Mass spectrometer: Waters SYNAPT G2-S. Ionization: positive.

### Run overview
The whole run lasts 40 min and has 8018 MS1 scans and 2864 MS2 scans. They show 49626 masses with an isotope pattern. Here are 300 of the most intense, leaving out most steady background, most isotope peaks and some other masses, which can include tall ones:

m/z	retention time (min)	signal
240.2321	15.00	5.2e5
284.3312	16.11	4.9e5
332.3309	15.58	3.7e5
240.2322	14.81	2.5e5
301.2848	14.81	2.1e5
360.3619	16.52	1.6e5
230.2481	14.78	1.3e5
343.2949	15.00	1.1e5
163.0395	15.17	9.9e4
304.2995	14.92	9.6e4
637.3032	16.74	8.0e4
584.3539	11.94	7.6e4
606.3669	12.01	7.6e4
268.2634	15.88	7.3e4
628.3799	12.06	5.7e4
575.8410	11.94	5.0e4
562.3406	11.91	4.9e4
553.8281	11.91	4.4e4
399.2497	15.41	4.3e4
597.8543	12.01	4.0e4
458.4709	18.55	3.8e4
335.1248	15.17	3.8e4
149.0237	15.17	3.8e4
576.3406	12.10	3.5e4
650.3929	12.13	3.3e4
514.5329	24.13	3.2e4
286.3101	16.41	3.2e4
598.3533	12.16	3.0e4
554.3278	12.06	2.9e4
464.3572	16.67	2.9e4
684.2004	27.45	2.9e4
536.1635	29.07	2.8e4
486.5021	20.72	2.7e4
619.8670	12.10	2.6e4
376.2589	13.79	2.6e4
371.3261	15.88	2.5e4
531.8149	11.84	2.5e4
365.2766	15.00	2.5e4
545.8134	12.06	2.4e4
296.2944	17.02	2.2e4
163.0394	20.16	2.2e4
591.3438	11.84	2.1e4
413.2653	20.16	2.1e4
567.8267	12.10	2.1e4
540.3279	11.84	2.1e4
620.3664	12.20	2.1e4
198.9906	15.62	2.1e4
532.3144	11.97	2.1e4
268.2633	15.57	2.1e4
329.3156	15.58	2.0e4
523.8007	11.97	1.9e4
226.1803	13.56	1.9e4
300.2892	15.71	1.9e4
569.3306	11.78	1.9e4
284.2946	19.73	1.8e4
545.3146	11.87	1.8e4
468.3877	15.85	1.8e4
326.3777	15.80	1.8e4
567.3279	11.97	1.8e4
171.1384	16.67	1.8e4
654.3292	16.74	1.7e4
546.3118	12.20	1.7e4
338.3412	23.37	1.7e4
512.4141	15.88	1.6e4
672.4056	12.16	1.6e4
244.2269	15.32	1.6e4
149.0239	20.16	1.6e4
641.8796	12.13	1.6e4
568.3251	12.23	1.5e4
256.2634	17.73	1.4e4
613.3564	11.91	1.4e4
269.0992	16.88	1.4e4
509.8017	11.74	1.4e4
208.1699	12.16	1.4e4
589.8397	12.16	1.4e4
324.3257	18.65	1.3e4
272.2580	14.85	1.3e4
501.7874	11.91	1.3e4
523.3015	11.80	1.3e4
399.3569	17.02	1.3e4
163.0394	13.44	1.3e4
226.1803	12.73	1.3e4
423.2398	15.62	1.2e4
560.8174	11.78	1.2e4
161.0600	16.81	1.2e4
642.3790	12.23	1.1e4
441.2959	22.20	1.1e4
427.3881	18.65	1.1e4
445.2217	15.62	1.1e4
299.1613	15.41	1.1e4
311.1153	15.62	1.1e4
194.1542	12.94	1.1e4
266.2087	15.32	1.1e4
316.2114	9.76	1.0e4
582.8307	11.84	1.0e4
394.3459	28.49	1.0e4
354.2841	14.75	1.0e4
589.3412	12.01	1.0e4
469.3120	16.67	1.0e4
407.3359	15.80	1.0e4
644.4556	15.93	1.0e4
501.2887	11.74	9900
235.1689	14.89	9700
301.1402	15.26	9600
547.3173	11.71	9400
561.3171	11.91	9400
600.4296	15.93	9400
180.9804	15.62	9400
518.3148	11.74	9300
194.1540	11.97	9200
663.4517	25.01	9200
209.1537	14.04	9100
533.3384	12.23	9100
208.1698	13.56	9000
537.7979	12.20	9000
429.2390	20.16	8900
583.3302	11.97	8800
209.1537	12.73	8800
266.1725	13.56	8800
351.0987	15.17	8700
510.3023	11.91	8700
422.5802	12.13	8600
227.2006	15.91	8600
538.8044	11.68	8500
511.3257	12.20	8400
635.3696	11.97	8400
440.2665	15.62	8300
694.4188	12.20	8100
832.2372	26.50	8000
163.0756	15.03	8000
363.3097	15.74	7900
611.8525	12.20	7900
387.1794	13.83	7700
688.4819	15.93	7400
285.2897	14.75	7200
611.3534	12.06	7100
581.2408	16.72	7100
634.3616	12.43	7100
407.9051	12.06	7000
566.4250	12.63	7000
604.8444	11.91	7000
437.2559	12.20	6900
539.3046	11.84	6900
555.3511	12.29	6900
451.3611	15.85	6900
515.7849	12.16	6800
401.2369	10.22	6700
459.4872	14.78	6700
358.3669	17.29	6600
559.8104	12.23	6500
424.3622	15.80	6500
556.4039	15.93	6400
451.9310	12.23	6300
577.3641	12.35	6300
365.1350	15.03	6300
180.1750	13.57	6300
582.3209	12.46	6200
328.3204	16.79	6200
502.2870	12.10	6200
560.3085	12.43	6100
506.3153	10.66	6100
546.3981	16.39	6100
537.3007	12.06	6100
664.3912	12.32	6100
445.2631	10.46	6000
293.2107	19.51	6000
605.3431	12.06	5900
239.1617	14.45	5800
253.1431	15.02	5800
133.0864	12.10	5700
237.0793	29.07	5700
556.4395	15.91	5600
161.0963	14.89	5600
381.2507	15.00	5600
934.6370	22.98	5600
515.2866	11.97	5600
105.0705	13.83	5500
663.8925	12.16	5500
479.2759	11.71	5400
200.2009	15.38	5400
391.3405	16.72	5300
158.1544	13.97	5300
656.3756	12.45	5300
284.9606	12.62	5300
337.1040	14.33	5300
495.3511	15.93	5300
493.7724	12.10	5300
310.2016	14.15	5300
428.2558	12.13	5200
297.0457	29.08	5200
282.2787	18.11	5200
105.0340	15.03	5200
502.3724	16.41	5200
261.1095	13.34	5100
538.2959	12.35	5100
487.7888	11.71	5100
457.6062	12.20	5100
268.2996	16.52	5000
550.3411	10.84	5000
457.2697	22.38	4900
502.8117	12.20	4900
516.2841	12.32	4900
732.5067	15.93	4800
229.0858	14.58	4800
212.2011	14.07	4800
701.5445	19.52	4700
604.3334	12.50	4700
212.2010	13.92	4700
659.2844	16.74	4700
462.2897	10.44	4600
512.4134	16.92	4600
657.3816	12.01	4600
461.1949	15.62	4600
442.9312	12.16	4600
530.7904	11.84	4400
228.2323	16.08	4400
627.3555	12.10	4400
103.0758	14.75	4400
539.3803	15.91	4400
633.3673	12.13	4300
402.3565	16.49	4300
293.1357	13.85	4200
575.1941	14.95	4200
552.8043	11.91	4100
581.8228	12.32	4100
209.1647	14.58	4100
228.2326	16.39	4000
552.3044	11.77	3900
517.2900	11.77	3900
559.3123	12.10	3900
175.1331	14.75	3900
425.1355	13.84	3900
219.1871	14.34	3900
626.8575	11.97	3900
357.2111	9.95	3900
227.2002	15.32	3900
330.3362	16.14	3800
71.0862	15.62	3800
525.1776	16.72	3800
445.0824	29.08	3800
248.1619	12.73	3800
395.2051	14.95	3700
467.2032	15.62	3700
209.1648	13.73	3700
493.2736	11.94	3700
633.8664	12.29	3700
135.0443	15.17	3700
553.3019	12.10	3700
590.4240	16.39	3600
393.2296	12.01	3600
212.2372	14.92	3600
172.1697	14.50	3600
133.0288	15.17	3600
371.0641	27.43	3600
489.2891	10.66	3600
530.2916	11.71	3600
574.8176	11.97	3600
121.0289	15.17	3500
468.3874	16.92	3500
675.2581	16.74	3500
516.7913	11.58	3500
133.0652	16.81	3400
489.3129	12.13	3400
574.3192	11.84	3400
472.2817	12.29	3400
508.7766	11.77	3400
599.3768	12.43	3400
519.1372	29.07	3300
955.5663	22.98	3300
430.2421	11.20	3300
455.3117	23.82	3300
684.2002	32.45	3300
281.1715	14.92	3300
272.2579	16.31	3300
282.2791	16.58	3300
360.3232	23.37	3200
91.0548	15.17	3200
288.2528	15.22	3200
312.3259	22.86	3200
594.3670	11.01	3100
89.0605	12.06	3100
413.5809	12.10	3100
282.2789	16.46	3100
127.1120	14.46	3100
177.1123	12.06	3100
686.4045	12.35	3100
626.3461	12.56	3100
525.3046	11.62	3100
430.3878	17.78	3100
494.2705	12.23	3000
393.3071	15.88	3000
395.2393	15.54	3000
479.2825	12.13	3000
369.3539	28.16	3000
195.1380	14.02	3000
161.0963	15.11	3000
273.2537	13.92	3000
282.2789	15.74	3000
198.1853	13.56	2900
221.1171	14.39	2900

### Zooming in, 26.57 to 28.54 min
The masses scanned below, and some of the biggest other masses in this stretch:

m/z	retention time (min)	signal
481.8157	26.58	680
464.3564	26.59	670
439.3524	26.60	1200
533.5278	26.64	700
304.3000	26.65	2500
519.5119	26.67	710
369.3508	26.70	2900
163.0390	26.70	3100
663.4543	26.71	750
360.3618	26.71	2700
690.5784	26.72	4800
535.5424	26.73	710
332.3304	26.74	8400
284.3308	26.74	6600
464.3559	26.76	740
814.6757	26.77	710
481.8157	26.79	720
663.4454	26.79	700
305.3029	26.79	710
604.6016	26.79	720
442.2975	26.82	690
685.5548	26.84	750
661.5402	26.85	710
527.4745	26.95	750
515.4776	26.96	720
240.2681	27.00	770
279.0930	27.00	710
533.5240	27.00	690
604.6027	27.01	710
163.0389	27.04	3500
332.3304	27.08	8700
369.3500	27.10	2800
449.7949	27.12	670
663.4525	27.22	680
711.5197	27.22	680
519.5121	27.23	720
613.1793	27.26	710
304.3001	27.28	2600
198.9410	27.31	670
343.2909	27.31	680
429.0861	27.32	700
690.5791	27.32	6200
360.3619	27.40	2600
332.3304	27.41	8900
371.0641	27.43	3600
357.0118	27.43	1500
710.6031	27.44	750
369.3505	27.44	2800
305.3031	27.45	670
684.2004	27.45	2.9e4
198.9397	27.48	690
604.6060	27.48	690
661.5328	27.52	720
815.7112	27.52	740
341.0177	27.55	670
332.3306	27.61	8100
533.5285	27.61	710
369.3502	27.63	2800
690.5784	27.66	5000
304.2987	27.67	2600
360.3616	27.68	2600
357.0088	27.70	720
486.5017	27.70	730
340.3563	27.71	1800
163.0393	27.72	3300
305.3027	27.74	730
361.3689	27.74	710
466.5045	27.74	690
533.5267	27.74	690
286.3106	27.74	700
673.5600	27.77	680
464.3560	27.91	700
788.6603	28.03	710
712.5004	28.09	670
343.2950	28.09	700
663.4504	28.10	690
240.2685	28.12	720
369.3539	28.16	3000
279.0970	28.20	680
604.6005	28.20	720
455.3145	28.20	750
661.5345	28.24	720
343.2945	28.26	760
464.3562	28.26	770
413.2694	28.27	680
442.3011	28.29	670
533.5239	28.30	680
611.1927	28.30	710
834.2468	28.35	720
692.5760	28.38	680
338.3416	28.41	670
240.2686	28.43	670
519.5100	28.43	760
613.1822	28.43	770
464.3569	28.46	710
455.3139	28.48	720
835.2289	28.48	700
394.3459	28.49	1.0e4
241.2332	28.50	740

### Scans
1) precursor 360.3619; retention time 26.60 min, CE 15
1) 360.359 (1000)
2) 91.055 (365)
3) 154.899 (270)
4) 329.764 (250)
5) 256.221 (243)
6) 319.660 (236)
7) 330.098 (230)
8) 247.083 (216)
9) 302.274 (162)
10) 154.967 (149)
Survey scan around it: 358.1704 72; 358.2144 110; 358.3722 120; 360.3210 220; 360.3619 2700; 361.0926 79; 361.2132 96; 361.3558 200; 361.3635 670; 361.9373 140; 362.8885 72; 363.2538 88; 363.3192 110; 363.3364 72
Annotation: [M]+ of C25H46N; a weak lead is Cetalkonium, CCCCCCCCCCCCCCCC[N+](C)(C)Cc1ccccc1 or something close to it. Much of the strong signal is not assigned to this ion.

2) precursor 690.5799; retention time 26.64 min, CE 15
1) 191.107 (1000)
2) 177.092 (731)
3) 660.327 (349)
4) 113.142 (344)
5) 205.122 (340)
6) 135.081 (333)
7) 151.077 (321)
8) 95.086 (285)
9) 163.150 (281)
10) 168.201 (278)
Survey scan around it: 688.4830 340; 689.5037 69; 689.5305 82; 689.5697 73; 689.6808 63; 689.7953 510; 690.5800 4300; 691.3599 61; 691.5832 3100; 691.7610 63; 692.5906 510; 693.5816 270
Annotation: By mass alone: 95.086 C7H11+.

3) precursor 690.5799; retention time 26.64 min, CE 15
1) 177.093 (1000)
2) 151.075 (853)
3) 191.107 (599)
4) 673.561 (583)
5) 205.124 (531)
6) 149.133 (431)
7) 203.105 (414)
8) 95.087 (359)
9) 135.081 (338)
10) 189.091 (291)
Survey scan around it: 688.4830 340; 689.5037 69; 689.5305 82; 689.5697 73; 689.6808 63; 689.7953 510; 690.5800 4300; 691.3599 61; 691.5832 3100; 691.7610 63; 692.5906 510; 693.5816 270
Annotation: By mass alone: 149.133 C11H17+, 95.087 C7H11+.

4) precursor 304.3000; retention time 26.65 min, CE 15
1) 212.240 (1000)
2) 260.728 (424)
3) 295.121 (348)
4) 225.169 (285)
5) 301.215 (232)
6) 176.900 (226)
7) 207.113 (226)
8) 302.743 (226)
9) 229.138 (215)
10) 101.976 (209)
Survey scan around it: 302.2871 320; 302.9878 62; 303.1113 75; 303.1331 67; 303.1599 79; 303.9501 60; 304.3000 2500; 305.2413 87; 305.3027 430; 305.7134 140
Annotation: Tentative composition C21H38N+. Much of the strong signal is not assigned to this ion.

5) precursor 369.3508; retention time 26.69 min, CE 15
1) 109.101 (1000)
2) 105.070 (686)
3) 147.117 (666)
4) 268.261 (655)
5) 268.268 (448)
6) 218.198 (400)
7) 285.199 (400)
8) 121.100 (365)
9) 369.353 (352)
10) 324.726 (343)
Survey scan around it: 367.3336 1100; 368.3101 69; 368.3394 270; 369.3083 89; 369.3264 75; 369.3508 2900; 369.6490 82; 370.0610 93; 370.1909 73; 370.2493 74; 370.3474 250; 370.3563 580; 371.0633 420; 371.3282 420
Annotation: Tentative composition C27H45+. The call may need more than this one scan. Much of the strong signal is not assigned to this ion.

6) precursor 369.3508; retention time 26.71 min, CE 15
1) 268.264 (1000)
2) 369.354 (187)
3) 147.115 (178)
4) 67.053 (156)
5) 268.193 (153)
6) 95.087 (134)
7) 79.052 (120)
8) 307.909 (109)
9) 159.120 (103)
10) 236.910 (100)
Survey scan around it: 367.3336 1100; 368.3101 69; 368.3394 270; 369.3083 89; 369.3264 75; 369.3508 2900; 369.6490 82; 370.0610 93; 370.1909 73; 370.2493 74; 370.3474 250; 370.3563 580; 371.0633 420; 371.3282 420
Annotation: Tentative composition C27H45+. The call may need more than this one scan. Much of the strong signal is not assigned to this ion.

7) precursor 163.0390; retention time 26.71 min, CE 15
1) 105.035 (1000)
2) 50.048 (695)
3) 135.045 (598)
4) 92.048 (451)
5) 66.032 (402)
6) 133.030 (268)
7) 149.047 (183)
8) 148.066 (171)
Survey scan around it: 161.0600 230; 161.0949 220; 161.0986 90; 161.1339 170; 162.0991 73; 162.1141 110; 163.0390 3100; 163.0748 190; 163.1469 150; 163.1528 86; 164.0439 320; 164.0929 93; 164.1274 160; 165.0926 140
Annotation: Tentative composition C9H7O3+. Much of the strong signal is not assigned to this ion.

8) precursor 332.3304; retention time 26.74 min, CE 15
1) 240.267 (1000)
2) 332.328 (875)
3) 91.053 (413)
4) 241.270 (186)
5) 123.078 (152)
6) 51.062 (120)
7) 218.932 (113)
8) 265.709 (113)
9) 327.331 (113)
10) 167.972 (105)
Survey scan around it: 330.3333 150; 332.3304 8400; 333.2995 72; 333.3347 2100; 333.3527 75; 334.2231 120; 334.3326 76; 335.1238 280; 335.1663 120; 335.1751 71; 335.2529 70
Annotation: [M]+ of C23H42N; a weak lead is Benzyl-dimethyl-tetradecylammonium, CCCCCCCCCCCCCC[N+](C)(C)Cc1ccccc1 or something close to it. Estimated probability 0.62.
Annotated peaks:
91.053 C7H7+
240.267 C16H34N+ loss of C7H8
332.328 precursor

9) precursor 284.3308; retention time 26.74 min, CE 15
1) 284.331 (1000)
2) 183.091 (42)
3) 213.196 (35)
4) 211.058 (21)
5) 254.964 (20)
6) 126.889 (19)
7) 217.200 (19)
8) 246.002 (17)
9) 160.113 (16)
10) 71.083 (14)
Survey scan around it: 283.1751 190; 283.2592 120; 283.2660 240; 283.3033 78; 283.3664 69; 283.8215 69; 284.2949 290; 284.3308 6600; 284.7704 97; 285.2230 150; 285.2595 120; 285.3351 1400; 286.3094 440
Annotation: Not annotated.

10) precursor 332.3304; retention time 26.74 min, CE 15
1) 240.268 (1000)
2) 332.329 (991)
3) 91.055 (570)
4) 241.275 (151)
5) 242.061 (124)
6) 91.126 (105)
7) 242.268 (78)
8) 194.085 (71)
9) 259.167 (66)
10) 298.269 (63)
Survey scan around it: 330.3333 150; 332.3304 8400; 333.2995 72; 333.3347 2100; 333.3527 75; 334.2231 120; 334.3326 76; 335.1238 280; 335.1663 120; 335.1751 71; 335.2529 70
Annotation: [M]+ of C23H42N; a weak lead is Benzyl-dimethyl-tetradecylammonium, CCCCCCCCCCCCCC[N+](C)(C)Cc1ccccc1 or something close to it. This scan alone may not settle the call. Estimated probability 0.58.
Annotated peaks:
91.055 C7H7+
240.268 C16H34N+ loss of C7H8
332.329 precursor

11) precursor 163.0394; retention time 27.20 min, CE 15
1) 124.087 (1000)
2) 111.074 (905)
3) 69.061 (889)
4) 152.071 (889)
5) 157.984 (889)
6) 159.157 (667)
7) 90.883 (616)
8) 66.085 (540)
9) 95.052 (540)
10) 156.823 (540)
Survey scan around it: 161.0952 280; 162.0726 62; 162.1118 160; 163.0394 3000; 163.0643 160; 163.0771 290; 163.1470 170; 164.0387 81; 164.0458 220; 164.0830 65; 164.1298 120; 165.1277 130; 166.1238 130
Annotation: No annotation.

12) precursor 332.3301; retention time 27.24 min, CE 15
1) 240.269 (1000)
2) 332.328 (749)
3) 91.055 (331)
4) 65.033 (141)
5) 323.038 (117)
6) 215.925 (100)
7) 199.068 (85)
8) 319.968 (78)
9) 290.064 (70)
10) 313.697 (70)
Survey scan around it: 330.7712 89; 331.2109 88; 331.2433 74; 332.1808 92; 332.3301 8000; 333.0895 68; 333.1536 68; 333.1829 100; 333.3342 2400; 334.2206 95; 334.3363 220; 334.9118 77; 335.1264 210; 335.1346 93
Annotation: [M]+ of C23H42N; a weak lead is Benzyl-dimethyl-tetradecylammonium, CCCCCCCCCCCCCC[N+](C)(C)Cc1ccccc1 or something close to it. Estimated probability 0.62.
Annotated peaks:
91.055 C7H7+
240.269 C16H34N+ loss of C7H8
332.328 precursor

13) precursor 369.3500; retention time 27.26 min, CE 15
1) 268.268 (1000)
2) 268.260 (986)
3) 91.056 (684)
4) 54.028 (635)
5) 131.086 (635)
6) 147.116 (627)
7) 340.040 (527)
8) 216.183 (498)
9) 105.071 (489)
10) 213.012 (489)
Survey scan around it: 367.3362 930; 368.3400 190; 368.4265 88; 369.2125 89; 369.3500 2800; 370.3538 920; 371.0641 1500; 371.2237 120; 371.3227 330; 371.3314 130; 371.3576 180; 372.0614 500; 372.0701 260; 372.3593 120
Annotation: Tentative composition C27H45+. The call may need more than this one scan. Much of the strong signal is not assigned to this ion.

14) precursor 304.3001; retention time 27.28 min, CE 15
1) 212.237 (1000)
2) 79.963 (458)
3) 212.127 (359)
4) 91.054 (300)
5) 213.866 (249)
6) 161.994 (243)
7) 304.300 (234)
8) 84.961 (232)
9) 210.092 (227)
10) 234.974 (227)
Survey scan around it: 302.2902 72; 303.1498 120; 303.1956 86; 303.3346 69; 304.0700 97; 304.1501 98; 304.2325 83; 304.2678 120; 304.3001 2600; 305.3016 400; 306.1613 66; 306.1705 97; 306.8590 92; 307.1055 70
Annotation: [M]+ of C21H38N; a weak lead is Benzododecinium, CCCCCCCCCCCC[N+](C)(C)Cc1ccccc1 or something close to it. Much of the strong signal is not assigned to this ion.

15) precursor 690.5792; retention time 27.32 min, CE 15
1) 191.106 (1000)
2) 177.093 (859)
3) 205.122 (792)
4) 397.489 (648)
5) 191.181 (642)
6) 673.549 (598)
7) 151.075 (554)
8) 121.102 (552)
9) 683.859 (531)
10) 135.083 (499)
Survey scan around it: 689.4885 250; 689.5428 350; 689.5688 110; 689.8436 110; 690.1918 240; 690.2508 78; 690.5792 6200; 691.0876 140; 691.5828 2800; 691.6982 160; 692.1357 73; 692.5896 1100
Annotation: Losses from the precursor: NH3 to 673.549. By mass alone: 121.102 C9H13+.

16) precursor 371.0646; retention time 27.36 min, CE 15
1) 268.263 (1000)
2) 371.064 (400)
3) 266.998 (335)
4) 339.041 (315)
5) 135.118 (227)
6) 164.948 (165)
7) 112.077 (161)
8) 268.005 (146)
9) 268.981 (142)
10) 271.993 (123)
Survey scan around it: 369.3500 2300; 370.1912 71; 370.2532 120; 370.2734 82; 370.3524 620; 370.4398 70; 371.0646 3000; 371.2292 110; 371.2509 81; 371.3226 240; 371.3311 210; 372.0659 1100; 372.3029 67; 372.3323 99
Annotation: Losses from the precursor: CH4O to 339.041. By mass alone: 112.077 C6H10NO+.

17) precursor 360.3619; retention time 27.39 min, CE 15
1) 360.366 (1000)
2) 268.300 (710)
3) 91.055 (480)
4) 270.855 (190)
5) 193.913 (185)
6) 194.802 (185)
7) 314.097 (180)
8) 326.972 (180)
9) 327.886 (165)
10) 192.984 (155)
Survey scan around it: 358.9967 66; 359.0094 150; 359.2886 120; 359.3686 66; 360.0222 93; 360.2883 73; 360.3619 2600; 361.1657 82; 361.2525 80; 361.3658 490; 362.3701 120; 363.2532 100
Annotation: [M]+ of C25H46N; a weak lead is Cetalkonium, CCCCCCCCCCCCCCCC[N+](C)(C)Cc1ccccc1 or something close to it.

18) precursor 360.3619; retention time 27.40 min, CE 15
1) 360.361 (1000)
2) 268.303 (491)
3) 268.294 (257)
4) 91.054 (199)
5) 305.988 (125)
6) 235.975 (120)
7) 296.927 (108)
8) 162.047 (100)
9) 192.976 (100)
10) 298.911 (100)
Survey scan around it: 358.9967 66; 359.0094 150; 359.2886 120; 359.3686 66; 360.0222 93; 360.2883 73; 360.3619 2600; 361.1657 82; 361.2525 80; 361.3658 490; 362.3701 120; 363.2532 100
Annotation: Tentative composition C25H46N+.

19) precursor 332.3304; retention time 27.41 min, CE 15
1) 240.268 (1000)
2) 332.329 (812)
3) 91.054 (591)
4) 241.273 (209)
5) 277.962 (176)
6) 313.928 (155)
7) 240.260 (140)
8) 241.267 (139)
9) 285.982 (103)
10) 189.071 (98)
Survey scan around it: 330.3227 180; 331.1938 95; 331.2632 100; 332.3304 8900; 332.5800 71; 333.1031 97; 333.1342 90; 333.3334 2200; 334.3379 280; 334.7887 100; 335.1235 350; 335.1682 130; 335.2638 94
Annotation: [M]+ of C23H42N; a weak lead is Benzyl-dimethyl-tetradecylammonium, CCCCCCCCCCCCCC[N+](C)(C)Cc1ccccc1 or something close to it. Estimated probability 0.62.
Annotated peaks:
91.054 C7H7+
240.268 C16H34N+ loss of C7H8
332.329 precursor

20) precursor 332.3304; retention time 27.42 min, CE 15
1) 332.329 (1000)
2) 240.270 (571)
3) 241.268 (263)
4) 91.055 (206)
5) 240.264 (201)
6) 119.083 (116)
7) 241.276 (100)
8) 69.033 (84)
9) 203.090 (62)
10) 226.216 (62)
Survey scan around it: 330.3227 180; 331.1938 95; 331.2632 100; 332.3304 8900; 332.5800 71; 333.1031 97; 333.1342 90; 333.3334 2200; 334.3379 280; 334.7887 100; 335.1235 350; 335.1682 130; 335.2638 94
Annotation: [M]+ of C23H42N; a weak lead is Benzyl-dimethyl-tetradecylammonium, CCCCCCCCCCCCCC[N+](C)(C)Cc1ccccc1 or something close to it. Estimated probability 0.67. Class: Benzene and substituted derivatives.
Possible structures (probability):
Benzyl-dimethyl-tetradecylammonium, CCCCCCCCCCCCCC[N+](C)(C)Cc1ccccc1 as [M]+: 0.44
Piptamine(antibiotic), CCCCCCCCCCCCCCCN(C)Cc1ccccc1 as [M+H]+: 0.09
N-benzylhexadecan-1-amine, CCCCCCCCCCCCCCCCNCc1ccccc1 as [M+H]+: 0.08
something else: 0.39
Annotated peaks:
91.055 C7H7+
240.270 C16H34N+ loss of C7H8
332.329 precursor

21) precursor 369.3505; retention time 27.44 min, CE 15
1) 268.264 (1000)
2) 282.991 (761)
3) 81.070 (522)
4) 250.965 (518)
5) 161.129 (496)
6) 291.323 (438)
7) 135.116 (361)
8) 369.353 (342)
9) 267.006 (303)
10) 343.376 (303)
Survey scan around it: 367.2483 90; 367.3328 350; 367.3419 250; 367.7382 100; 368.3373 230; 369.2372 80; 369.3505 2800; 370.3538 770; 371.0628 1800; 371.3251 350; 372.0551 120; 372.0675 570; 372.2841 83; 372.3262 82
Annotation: By mass alone: 81.070 C6H9+.

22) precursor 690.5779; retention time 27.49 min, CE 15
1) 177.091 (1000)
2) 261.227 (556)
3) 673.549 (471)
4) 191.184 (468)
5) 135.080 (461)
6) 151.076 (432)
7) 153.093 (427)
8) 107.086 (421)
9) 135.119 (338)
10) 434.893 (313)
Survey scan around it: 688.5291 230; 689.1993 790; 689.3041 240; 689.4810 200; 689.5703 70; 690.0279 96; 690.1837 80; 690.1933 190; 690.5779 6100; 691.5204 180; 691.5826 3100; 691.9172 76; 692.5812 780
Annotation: Losses from the precursor: NH3 to 673.549.

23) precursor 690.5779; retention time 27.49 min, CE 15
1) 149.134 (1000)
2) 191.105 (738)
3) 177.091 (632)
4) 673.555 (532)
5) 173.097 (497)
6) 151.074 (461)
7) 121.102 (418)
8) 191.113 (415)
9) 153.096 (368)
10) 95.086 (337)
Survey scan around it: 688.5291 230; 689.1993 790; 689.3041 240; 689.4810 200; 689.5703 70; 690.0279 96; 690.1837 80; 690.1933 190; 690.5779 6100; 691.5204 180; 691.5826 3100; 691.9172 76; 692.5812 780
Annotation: Losses from the precursor: NH3 to 673.555. By mass alone: 121.102 C9H13+.

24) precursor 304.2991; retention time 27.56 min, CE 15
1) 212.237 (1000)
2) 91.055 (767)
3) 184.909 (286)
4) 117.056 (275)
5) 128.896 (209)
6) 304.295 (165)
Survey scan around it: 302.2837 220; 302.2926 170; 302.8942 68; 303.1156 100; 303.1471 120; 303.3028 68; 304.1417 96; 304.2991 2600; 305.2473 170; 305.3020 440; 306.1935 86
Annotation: [M]+ of C21H38N; a weak lead is Benzododecinium, CCCCCCCCCCCC[N+](C)(C)Cc1ccccc1 or something close to it. Estimated probability 0.67.
Possible structures for C21H38N [M]+ (probability):
Benzododecinium, CCCCCCCCCCCC[N+](C)(C)Cc1ccccc1: 0.32
benzyl-decyl-diethylazanium, CCCCCCCCCC[N+](CC)(CC)Cc1ccccc1: 0.04
something else: 0.64
Annotated peaks:
91.055 C7H7+
212.237 C14H30N+ loss of C7H8
304.295 precursor

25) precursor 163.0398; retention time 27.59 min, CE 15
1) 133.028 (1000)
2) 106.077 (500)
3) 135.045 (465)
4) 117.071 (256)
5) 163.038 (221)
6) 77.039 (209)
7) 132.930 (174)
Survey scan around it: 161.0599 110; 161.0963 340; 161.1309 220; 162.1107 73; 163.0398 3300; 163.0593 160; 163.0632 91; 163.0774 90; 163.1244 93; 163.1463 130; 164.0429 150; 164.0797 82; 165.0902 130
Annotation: Tentative composition C9H7O3+. Estimated probability 0.65.
Possible structures for C9H6O3 [M+H]+ (probability):
4-Methylphthalic anhydride, Cc1ccc2c(c1)C(=O)OC2=O: 0.23
1,4-benzodioxine-5-carbaldehyde, O=Cc1cccc2c1OC=CO2: 0.10
1-benzofuran-3-yl formate, O=COc1coc2ccccc12: 0.06
something else: 0.61
Annotated peaks:
77.039 C6H5+ loss of C3H2O3
133.028 C8H5O2+ loss of CH2O
135.045 C8H7O2+ loss of CO
163.038 precursor

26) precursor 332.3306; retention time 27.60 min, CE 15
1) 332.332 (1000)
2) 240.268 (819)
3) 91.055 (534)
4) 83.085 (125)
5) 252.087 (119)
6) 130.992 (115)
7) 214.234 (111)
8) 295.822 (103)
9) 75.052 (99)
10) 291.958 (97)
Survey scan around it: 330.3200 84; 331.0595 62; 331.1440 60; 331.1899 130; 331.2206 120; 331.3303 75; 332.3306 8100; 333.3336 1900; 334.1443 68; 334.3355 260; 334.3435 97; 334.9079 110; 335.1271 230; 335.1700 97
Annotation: [M]+ of C23H42N; a weak lead is Benzyl-dimethyl-tetradecylammonium, CCCCCCCCCCCCCC[N+](C)(C)Cc1ccccc1 or something close to it. Estimated probability 0.62. Class: Benzene and substituted derivatives.
Annotated peaks:
83.085 C6H11+
91.055 C7H7+
240.268 C16H34N+ loss of C7H8
332.332 precursor

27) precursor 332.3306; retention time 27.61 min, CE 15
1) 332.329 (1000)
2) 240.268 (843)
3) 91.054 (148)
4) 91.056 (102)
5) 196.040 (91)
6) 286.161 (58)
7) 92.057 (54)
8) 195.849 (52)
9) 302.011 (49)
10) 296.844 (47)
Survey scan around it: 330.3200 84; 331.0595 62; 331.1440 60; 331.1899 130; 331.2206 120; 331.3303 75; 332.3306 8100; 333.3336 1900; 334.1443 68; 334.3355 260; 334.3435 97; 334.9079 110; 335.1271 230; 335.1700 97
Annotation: [M]+ of C23H42N; a weak lead is Benzyl-dimethyl-tetradecylammonium, CCCCCCCCCCCCCC[N+](C)(C)Cc1ccccc1 or something close to it. This scan alone may not settle the call. Estimated probability 0.58.
Annotated peaks:
91.054 C7H7+
240.268 C16H34N+ loss of C7H8
332.329 precursor

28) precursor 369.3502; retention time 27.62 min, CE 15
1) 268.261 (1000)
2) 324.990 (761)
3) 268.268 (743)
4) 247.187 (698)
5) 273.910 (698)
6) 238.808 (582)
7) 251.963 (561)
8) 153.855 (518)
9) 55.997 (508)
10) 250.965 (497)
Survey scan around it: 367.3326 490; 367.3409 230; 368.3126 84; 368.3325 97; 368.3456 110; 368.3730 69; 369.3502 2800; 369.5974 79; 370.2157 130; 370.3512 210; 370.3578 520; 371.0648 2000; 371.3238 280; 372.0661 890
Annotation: Tentative composition C27H45+. The call may need more than this one scan. Much of the strong signal is not assigned to this ion.

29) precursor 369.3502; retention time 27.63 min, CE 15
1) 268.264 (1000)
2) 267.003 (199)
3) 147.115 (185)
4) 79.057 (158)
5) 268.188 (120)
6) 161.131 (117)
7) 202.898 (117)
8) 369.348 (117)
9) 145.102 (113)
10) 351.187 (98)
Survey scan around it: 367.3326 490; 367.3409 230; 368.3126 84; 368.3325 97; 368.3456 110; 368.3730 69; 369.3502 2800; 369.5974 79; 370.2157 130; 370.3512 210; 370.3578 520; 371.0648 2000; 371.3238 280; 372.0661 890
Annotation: Tentative composition C27H45+. The call may need more than this one scan. Much of the strong signal is not assigned to this ion.

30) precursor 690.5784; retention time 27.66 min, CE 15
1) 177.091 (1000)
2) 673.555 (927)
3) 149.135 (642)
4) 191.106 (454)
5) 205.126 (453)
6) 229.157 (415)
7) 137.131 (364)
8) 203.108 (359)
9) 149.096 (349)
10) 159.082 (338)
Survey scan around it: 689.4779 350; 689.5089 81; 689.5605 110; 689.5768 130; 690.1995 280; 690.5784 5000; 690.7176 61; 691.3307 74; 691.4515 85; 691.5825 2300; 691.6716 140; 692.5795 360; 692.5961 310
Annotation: Losses from the precursor: NH3 to 673.555.

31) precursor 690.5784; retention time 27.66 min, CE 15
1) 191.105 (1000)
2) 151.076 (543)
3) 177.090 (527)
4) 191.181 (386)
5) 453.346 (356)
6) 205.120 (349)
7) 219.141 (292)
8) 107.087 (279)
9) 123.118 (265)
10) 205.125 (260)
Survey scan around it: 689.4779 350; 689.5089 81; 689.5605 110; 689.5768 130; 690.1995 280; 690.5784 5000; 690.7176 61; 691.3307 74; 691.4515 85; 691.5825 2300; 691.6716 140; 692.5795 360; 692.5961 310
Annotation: By mass alone: 123.118 C9H15+, 107.087 C8H11+.

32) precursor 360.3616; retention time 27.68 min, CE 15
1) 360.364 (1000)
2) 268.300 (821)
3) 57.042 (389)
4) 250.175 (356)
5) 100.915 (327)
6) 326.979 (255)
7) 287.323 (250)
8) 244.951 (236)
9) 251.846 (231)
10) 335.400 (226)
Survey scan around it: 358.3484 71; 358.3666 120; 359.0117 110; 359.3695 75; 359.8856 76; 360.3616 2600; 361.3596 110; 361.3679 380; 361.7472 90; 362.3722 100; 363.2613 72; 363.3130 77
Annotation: [M]+ of C25H46N; a weak lead is Cetalkonium, CCCCCCCCCCCCCCCC[N+](C)(C)Cc1ccccc1 or something close to it. Much of the strong signal is not assigned to this ion.

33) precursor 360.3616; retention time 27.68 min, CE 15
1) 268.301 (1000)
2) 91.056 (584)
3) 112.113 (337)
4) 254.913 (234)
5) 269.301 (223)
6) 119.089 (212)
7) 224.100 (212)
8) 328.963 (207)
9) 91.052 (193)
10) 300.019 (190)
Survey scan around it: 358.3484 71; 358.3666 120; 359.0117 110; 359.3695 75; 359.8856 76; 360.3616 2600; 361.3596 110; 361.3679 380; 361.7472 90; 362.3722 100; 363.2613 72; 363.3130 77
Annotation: [M]+ of C25H46N; a weak lead is Cetalkonium, CCCCCCCCCCCCCCCC[N+](C)(C)Cc1ccccc1 or something close to it. Much of the strong signal is not assigned to this ion.

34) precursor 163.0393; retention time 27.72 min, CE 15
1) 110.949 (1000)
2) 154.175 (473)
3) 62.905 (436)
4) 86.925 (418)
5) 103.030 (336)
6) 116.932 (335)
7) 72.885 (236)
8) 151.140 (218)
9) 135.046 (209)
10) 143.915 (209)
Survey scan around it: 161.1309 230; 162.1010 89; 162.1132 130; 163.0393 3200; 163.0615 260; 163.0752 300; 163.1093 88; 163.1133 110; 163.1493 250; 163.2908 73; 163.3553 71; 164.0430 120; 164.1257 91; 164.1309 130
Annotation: No annotation.

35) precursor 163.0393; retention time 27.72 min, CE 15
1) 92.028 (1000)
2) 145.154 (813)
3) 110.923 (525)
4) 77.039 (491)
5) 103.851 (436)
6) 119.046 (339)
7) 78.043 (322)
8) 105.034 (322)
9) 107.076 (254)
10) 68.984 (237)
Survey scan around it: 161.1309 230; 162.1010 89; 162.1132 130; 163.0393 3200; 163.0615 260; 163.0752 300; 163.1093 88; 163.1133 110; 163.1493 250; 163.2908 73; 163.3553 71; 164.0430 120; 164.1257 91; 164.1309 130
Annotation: Tentative composition C9H7O3+. Much of the strong signal is not assigned to this ion.

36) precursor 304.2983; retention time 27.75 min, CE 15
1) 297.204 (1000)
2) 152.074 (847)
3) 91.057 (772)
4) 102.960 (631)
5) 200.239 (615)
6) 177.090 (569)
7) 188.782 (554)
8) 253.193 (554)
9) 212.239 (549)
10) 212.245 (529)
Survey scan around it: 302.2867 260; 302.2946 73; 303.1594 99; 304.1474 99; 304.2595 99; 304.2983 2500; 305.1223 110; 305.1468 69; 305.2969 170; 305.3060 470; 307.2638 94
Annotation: Tentative composition C21H38N+. This scan alone may not settle the call. Much of the strong signal is not assigned to this ion.

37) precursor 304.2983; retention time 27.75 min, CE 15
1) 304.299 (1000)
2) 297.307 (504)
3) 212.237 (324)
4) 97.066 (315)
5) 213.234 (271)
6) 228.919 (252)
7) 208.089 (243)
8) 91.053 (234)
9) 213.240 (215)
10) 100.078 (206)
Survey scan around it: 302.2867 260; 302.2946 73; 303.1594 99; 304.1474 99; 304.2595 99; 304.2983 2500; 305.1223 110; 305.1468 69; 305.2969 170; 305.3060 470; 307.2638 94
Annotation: Tentative composition C21H38N+. This scan alone may not settle the call. Much of the strong signal is not assigned to this ion.

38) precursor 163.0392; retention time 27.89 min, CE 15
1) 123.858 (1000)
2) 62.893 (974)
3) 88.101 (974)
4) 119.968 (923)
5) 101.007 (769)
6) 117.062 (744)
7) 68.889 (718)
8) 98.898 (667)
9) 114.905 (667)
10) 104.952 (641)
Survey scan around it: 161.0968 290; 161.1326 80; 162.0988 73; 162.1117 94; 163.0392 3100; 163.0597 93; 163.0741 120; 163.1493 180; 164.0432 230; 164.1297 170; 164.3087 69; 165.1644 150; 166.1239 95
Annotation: Tentative composition C9H7O3+. This scan alone may not settle the call. Much of the strong signal is not assigned to this ion.

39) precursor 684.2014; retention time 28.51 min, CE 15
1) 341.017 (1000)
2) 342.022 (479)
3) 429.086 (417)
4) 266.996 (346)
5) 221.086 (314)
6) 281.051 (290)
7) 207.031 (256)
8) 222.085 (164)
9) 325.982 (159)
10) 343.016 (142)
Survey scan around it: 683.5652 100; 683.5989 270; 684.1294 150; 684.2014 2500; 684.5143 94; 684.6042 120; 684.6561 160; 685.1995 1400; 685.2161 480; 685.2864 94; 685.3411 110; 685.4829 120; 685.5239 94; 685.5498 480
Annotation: Likely siloxane background ion. Estimated probability 0.95.

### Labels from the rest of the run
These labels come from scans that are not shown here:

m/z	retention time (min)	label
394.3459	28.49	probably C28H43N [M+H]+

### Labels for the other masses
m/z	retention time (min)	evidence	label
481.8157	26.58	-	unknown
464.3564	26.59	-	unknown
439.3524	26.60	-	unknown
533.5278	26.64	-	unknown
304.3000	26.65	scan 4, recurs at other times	tentatively C21H38N+ (the spectrum may be mixed) (perhaps background, or a peak's tail)
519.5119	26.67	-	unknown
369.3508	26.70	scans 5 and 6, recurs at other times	tentatively C27H45+ (the spectrum may be mixed) (perhaps background, or a peak's tail)
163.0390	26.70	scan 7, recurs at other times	tentatively C9H7O3+ (the spectrum may be mixed) (perhaps background, or a peak's tail)
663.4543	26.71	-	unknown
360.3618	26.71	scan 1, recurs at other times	tentatively Cetalkonium or an isomer, C25H46N [M]+ (the spectrum may be mixed), usually a lab contaminant (perhaps background, or a peak's tail)
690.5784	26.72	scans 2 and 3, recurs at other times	unknown (perhaps background, or a peak's tail)
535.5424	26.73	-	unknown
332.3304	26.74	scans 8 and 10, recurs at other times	tentatively Benzyl-dimethyl-tetradecylammonium or an isomer, C23H42N [M]+, usually a lab contaminant (perhaps background, or a peak's tail)
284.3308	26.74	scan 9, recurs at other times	unknown (perhaps background, or a peak's tail)
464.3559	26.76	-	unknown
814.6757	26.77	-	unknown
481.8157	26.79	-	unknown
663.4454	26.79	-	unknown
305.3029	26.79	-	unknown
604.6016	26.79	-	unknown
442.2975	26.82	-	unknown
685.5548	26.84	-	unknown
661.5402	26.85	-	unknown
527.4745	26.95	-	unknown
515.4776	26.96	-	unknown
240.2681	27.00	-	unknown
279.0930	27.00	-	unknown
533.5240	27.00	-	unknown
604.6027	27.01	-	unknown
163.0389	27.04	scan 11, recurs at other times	unknown (perhaps background, or a peak's tail)
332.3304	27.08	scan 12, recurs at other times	tentatively Benzyl-dimethyl-tetradecylammonium or an isomer, C23H42N [M]+, usually a lab contaminant (perhaps background, or a peak's tail)
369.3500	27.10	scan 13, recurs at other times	tentatively C27H45+ (the spectrum may be mixed) (perhaps background, or a peak's tail)
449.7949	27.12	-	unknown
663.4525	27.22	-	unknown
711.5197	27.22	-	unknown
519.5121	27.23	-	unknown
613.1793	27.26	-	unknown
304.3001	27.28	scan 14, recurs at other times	tentatively Benzododecinium or an isomer, C21H38N [M]+ (the spectrum may be mixed), usually a lab contaminant (perhaps background, or a peak's tail)
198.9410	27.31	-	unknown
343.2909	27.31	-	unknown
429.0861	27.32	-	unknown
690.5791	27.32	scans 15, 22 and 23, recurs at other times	unknown (perhaps background, or a peak's tail)
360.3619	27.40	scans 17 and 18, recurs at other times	tentatively Cetalkonium or an isomer, C25H46N [M]+, usually a lab contaminant (perhaps background, or a peak's tail)
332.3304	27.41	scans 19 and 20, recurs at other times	tentatively Benzyl-dimethyl-tetradecylammonium or an isomer, C23H42N [M]+, usually a lab contaminant (perhaps background, or a peak's tail)
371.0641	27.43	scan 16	unknown
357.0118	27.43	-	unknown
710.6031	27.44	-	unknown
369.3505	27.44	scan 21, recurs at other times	unknown (perhaps background, or a peak's tail)
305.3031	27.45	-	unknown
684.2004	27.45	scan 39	probably a siloxane background ion
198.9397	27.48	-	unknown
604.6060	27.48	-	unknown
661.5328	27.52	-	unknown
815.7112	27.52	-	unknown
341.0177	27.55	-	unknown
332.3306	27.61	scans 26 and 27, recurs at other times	tentatively Benzyl-dimethyl-tetradecylammonium or an isomer, C23H42N [M]+, usually a lab contaminant (perhaps background, or a peak's tail)
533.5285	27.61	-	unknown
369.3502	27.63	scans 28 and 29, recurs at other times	tentatively C27H45+ (the spectrum may be mixed) (perhaps background, or a peak's tail)
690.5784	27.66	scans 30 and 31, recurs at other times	unknown (perhaps background, or a peak's tail)
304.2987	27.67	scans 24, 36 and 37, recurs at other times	tentatively Benzododecinium or an isomer, C21H38N [M]+, usually a lab contaminant (perhaps background, or a peak's tail)
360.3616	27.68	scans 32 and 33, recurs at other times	tentatively Cetalkonium or an isomer, C25H46N [M]+ (the spectrum may be mixed), usually a lab contaminant (perhaps background, or a peak's tail)
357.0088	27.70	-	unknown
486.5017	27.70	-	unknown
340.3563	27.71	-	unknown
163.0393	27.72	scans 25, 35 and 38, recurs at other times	tentatively C9H7O3+ (perhaps background, or a peak's tail)
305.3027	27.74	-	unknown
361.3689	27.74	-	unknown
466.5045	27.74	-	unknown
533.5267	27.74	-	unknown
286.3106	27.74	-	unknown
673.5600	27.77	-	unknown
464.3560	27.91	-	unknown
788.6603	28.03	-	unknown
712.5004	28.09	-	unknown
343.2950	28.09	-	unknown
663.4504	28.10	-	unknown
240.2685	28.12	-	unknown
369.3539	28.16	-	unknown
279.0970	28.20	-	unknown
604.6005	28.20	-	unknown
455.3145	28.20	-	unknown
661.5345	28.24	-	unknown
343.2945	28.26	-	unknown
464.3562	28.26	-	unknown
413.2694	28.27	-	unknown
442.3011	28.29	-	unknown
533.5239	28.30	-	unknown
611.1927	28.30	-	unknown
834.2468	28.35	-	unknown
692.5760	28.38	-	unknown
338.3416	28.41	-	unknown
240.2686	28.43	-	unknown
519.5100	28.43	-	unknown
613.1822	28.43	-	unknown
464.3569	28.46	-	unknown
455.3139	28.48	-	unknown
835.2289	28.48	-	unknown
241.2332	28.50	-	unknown